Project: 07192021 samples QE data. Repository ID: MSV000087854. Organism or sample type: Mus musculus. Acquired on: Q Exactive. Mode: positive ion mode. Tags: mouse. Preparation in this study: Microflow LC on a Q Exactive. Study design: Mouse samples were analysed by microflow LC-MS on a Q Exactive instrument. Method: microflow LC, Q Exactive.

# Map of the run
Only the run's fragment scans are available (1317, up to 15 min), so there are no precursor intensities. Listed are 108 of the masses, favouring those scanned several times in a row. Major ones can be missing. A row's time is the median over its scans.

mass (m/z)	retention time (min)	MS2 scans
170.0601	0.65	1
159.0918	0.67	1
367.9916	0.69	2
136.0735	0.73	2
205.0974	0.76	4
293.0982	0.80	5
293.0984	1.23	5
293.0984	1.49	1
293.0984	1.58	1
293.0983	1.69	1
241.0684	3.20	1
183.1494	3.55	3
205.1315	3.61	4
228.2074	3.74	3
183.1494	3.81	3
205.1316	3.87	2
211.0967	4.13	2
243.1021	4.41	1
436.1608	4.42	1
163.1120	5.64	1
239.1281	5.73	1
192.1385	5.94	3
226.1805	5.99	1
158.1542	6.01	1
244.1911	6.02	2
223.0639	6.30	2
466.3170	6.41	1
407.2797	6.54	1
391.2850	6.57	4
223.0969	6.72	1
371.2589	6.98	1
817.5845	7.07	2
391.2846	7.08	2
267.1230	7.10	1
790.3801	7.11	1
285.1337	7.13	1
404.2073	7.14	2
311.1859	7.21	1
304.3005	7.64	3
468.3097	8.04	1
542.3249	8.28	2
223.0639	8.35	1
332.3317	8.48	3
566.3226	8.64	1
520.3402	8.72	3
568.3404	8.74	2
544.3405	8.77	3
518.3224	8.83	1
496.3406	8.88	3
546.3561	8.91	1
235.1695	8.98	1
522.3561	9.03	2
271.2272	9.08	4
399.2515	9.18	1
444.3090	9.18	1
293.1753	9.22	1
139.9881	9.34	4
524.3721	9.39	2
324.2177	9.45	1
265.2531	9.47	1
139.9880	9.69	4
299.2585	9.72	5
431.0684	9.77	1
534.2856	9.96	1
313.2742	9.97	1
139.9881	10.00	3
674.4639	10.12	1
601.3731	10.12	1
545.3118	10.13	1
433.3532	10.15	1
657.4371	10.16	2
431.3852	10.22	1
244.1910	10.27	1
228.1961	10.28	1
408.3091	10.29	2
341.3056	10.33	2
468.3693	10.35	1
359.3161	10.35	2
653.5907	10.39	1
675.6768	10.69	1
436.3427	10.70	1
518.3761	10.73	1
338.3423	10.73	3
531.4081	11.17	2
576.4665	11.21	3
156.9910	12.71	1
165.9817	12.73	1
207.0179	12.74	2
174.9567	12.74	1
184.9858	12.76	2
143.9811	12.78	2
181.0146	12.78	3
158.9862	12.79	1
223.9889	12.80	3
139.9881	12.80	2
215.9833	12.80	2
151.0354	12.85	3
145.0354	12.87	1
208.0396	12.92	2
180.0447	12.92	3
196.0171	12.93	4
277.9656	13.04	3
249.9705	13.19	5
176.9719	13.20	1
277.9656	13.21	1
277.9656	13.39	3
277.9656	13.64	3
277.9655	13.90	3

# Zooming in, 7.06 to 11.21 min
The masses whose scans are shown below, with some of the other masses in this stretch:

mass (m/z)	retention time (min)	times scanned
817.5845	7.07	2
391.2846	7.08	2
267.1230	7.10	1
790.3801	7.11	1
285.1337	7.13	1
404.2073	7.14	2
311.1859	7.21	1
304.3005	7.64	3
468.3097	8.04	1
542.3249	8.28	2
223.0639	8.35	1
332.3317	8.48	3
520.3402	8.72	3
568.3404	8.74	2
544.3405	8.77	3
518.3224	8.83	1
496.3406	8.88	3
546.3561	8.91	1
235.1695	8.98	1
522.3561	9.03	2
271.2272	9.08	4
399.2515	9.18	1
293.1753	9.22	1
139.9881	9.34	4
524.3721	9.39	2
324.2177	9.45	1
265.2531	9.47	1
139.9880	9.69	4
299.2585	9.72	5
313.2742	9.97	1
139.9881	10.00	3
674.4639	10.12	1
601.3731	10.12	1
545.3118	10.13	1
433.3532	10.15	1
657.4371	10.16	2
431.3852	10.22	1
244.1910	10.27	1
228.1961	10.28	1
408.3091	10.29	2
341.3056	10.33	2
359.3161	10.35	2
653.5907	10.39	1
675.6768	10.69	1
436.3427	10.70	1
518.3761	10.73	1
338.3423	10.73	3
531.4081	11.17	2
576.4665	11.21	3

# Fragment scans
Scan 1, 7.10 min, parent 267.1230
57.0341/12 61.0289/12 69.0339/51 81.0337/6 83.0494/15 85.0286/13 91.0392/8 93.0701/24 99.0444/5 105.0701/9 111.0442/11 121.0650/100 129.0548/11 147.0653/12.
Assigned ions: 121.0650 C8H9O+, 93.0701 C7H9+, 83.0494 C5H7O+, 69.0339 C4H5O+. Composition C14H19O5+; not identified further. Estimated probability 1.00.
Ranked candidates for C14H20O6 [M+H-H2O]+: Cc1ccc(C2OC(CO)C(O)C(C(O)CO)O2)cc1: 0.06; Cc1ccc(C2OCC(O)C(C(O)C(O)CO)O2)cc1: 0.06; none of these: 0.88

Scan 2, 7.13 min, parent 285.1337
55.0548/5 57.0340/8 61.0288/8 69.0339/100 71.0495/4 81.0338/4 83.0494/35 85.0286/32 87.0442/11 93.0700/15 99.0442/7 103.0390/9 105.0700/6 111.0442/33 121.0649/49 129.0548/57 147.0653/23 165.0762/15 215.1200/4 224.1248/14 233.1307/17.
Fragment formulas: 129.0548 C6H9O3+, 121.0649 C8H9O+, 83.0494 C5H7O+, 69.0339 C4H5O+. Ion C14H21O6+, likely [M+H]+ of C14H20O6; structure open. Estimated probability 0.99.
Ranked candidates for C14H20O6 [M+H]+: Cc1ccc(C2OCC(O)C(C(O)C(O)CO)O2)cc1: 0.11; Cc1ccc(C2OC(CO)C(O)C(C(O)CO)O2)cc1: 0.09; OCC(O)C1OCc2ccccc2COC1C(O)CO: 0.06; none of these: 0.74

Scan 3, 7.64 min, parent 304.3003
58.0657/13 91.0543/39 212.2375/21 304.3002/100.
Benzododecinium, CCCCCCCCCCCC[N+](C)(C)Cc1ccccc1 or a close isomer (C21H38N, [M]+). Estimated probability 0.97. Class: Benzene and substituted derivatives.

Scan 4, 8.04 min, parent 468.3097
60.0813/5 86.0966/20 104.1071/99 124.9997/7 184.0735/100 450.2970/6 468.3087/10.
Peaks explained: 184.0735 C5H15NO4P+, 124.9997 C2H6O4P+, 104.1071 C5H14NO+, 86.0966 C5H12N+, 60.0813 C3H10N+. LPC 14:0, C22H46NO7P, [M+H]+; lysophosphatidylcholine by its class-specific fragments. The spectrum gives chain length, not branching or attachment site.

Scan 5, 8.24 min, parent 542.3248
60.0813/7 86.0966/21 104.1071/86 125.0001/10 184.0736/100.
Peaks explained: 184.0736 C5H15NO4P+, 104.1071 C5H14NO+. LPC 20:5, C28H48NO7P, [M+H]+; lysophosphatidylcholine by its class-specific fragments. The chain is known only by its carbons and double bonds.

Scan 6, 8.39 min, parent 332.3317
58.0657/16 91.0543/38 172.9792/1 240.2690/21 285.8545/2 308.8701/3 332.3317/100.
Peaks explained: 240.2690 C16H34N+, 91.0543 C7H7+, 58.0657 C3H8N+. Composition C23H42N+; not identified further. Estimated probability 1.00. Class: Benzene and substituted derivatives.

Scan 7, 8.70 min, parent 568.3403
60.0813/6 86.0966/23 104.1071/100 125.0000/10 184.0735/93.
Fragments: 184.0735 C5H15NO4P+, 125.0000 C2H6O4P+, 104.1071 C5H14NO+, 86.0966 C5H12N+, 60.0813 C3H10N+. [M+H]+ of LPC 22:6, C30H50NO7P (rule-based lipid annotation).

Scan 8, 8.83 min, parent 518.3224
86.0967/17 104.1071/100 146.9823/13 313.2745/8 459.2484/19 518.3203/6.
Losses: C3H9N (trimethylamine) to 459.2484. Marker ions: 104.1071 choline. [M+Na]+ of LPC 16:0, C24H50NO7P; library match, given at the level the spectrum supports. Compound class: lysophosphatidylcholine.

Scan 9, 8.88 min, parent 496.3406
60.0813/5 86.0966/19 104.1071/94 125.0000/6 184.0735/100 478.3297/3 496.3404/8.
Appears at about the same time as scan 8, and together they fit one molecule, C24H50NO7P, as [M+Na]+ there and [M+H]+ here. [M+H]+ of LPC 16:0, C24H50NO7P (rule-based lipid annotation). Branching and the place of the chain on the backbone are not determined.

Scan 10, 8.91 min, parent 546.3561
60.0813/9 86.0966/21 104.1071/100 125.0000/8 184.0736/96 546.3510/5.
Peaks explained: 184.0736 C5H15NO4P+, 104.1071 C5H14NO+, 86.0966 C5H12N+. Fragments are those of a lysophosphatidylcholine. Mass fits LPC 20:3, C28H52NO7P, as [M+H]+.

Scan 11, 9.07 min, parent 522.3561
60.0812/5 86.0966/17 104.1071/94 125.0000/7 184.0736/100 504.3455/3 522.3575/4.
Peaks explained: 184.0736 C5H15NO4P+, 104.1071 C5H14NO+. lysophosphatidylcholine; LPC 18:1; C26H52NO7P; [M+H]+.

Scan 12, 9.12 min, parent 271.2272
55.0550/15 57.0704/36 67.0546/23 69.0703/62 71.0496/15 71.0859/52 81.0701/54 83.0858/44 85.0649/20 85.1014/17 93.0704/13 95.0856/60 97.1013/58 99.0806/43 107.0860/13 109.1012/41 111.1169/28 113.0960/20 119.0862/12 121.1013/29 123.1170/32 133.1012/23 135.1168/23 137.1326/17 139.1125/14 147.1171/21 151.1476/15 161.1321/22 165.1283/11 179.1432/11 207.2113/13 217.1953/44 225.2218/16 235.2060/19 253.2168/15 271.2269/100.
Peaks explained: 95.0856 C7H11+, 69.0703 C5H9+. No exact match. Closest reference: FA 16:1 ([M+H]+ 255.2319), shifted by +15.9949 (+O). So [M+H]+ of C16H30O3. Likely change: an extra oxygen (hydroxylated or oxidized form). The link is tentative.

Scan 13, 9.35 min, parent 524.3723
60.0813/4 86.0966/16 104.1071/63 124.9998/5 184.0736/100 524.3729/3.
Fragment formulas: 184.0736 C5H15NO4P+, 104.1071 C5H14NO+, 86.0966 C5H12N+. LPC 18:0, C26H54NO7P, [M+H]+; lysophosphatidylcholine by its class-specific fragments.

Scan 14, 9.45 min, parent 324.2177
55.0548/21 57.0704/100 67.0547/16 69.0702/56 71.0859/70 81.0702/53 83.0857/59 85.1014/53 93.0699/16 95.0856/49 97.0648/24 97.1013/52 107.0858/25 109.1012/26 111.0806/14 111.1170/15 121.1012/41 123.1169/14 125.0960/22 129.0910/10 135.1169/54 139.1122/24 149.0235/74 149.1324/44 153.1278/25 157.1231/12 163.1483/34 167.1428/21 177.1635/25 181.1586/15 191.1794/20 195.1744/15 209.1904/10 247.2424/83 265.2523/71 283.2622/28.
Assigned product ions: 149.0235 C8H5O3+, 57.0704 C4H9+. Ion C18H30NO4+, likely [M+NH4]+ of C18H26O4; structure open. Estimated probability 0.95.

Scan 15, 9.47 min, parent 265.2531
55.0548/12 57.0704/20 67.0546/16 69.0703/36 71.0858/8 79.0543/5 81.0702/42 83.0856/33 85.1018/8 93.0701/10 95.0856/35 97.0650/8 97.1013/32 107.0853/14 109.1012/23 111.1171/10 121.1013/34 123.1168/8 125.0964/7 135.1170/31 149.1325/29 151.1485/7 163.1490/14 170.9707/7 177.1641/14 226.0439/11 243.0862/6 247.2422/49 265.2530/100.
Assigned product ions: 247.2422 C18H31+, 121.1013 C9H13+, 95.0856 C7H11+, 83.0856 C6H11+, 81.0702 C6H9+, 69.0703 C5H9+. Composition C18H33O+; not identified further. Estimated probability 1.00. Class: Fatty Acyls.

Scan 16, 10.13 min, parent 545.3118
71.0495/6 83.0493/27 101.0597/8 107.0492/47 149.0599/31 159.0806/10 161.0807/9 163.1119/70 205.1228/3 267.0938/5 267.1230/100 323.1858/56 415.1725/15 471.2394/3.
Assigned product ions: 323.1858 C18H27O5+, 267.1230 C14H19O5+, 163.1119 C11H15O+, 149.0599 C9H9O2+, 107.0492 C7H7O+, 83.0493 C5H7O+. Composition C31H45O8+; not identified further. Estimated probability 1.00. Class: Benzene and substituted derivatives.

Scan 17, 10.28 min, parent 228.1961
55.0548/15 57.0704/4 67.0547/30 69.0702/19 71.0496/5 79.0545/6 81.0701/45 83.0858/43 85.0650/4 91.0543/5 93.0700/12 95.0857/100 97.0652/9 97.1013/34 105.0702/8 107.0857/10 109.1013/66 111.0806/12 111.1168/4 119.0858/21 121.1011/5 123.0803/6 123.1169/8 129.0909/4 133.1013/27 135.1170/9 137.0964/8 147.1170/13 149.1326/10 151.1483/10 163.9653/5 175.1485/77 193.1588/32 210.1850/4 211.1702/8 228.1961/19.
Fragment formulas: 175.1485 C13H19+, 109.1013 C8H13+, 97.1013 C7H13+, 95.0857 C7H11+, 83.0858 C6H11+, 81.0701 C6H9+. Composition C13H26NO2+; not identified further. Estimated probability 1.00. Class: Fatty Acyls.

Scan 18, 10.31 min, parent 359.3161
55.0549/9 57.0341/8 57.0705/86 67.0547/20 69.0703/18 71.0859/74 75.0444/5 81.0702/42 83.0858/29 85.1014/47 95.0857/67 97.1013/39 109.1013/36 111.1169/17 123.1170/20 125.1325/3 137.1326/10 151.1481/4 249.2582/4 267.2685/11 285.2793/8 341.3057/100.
Assigned product ions: 341.3057 C21H41O3+, 95.0857 C7H11+, 71.0859 C5H11+, 57.0705 C4H9+. MG 18:0, C21H42O4, [M+H]+ (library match). Branching and the place of the chain on the backbone are not determined. Belongs to monoacylglycerol.

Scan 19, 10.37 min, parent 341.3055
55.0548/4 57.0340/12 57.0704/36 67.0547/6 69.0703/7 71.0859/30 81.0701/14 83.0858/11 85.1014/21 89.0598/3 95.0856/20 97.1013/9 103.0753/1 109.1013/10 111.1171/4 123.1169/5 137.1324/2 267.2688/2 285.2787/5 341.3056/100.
Comes out with scan 18, and the two masses fit one molecule, C21H42O4, as [M+H]+ there and [M+H-H2O]+ here. That would make the ion C21H41O3+.

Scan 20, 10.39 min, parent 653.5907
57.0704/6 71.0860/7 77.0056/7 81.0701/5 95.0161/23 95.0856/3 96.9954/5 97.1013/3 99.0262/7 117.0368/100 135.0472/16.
Fragments: 135.0472 C5H11O2S+, 117.0368 C5H9OS+, 95.0161 C2H7O2S+, 77.0056 C2H5OS+. Ion C41H81O3S+; neutral C41H80O3S, RDBE 2; structure open.

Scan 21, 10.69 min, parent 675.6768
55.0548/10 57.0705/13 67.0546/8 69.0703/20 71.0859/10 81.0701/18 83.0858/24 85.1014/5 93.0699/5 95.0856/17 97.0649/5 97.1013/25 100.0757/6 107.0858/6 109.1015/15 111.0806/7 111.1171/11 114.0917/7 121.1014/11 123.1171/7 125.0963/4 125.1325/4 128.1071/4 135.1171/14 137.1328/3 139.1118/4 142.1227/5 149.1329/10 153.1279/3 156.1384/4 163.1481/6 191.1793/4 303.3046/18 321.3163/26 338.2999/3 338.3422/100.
Fragments: 338.3422 C22H44NO+, 321.3163 C22H41O+, 97.1013 C7H13+, 83.0858 C6H11+. Composition C44H87N2O2+; not identified further. Estimated probability 0.99. Class: Fatty Acyls.

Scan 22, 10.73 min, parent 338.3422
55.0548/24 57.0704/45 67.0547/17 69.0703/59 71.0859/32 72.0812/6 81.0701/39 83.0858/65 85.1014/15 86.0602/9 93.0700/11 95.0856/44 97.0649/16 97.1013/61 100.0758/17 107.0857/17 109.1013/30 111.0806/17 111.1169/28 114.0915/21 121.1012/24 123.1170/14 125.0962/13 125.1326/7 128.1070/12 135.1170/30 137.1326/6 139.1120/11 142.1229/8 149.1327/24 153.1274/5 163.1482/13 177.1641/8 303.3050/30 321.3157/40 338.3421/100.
Fragment formulas: 321.3157 C22H41O+, 97.1013 C7H13+, 95.0856 C7H11+, 83.0858 C6H11+, 69.0703 C5H9+, 57.0704 C4H9+. Composition C22H44NO+; not identified further. Estimated probability 1.00. Class: Fatty Acyls. May be an in-source fragment.

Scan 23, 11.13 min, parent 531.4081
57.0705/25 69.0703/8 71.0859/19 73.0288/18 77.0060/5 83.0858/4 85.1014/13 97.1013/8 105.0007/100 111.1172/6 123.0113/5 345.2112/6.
Assigned ions: 111.1172 C8H15+, 105.0007 C3H5O2S+, 97.1013 C7H13+, 85.1014 C6H13+, 73.0288 C3H5O2+, 71.0859 C5H11+. C30H58O5S, [M+H]+: C(C)CCCCCCCCCCOC(=O)CCSCCC(=O)OCCCCCCC(O)CCCCC or an isomer (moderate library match). The spectrum does not place double bonds or branches. (Organic acids and derivatives / Carboxylic acids and derivatives)

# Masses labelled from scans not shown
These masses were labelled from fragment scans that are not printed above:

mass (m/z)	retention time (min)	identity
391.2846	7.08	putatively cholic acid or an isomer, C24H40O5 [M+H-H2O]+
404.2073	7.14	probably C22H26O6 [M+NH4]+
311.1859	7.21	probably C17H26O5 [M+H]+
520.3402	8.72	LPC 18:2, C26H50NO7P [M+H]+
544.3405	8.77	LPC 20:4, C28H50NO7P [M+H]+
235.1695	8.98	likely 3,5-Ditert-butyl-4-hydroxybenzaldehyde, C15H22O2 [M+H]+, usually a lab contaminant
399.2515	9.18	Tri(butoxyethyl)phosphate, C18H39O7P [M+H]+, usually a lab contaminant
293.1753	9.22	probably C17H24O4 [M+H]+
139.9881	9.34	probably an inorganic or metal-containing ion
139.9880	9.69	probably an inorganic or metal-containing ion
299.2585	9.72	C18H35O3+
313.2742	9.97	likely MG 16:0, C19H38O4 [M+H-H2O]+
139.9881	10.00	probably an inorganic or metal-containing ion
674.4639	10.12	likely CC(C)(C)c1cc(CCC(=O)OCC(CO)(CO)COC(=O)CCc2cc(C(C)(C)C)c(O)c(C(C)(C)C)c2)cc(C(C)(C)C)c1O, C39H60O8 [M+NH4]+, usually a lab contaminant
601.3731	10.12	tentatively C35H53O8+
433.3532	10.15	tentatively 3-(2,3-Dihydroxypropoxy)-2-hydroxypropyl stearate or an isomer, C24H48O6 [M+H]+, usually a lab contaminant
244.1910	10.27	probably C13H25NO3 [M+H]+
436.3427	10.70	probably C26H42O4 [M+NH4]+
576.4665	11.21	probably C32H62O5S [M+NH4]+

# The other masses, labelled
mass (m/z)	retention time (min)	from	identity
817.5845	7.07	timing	probably [2M+H]+ of the molecule that gives 391.2846 (putatively cholic acid or an isomer)
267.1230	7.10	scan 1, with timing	probably [M+H-H2O]+ of the molecule that gives 285.1337 (C14H20O6)
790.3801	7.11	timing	probably [2M+NH4]+ of the molecule that gives 404.2073 (C22H26O6)
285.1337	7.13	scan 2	probably C14H20O6 [M+H]+
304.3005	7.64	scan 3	Benzododecinium or an isomer, C21H38N [M]+, usually a lab contaminant
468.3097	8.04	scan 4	LPC 14:0, C22H46NO7P [M+H]+
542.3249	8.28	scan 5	LPC 20:5, C28H48NO7P [M+H]+
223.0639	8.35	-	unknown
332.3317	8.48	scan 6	C23H42N+
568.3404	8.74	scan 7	LPC 22:6, C30H50NO7P [M+H]+
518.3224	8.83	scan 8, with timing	probably [M+Na]+ of the molecule that gives 496.3406 (LPC 16:0)
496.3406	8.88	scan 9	LPC 16:0, C24H50NO7P [M+H]+
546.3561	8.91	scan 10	LPC 20:3, C28H52NO7P [M+H]+
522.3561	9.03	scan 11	LPC 18:1, C26H52NO7P [M+H]+
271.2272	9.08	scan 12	probably C16H30O3 [M+H]+
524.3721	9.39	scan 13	LPC 18:0, C26H54NO7P [M+H]+
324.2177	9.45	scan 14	probably C18H26O4 [M+NH4]+
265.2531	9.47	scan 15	C18H33O+
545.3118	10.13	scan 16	C31H45O8+
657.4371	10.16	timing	probably [M+H]+ of the molecule that gives 674.4639 (C39H60O8), usually a lab contaminant
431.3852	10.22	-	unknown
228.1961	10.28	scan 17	C13H26NO2+
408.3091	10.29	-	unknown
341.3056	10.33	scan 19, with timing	probably [M+H-H2O]+ of the molecule that gives 359.3161 (putatively MG 18:0)
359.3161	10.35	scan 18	putatively MG 18:0, C21H42O4 [M+H]+
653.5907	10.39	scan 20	C41H81O3S+
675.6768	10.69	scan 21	C44H87N2O2+
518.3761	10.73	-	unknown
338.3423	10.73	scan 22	C22H44NO+
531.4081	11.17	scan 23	tentatively CCCCCCCCCCCCOC(=O)CCSCCC(=O)OCCCCCCC(O)CCCCC or an isomer, C30H58O5S [M+H]+, usually a lab contaminant

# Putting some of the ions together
- At 7.08 min, 2 masses probably come from one molecule, putatively cholic acid or an isomer (C24H40O5): 391.2846 [M+H-H2O]+ and 817.5845 [2M+H]+.
- At 7.13 min, 2 masses probably come from one molecule, C14H20O6: 285.1337 [M+H]+ and 267.1230 [M+H-H2O]+.
- At 7.14 min, 2 masses probably come from one molecule, C22H26O6: 404.2073 [M+NH4]+ and 790.3801 [2M+NH4]+.
- At 8.88 min, 2 masses probably come from one molecule, LPC 16:0 (C24H50NO7P): 496.3406 [M+H]+ and 518.3224 [M+Na]+.
- At 10.12 min, 2 masses probably come from one molecule, likely CC(C)(C)c1cc(CCC(=O)OCC(CO)(CO)COC(=O)CCc2cc(C(C)(C)C)c(O)c(C(C)(C)C)c2)cc(C(C)(C)C)c1O (C39H60O8), usually a lab contaminant: 674.4639 [M+NH4]+ and 657.4371 [M+H]+.
- At 10.35 min, 2 masses probably come from one molecule, putatively MG 18:0 (C21H42O4): 359.3161 [M+H]+ and 341.3056 [M+H-H2O]+.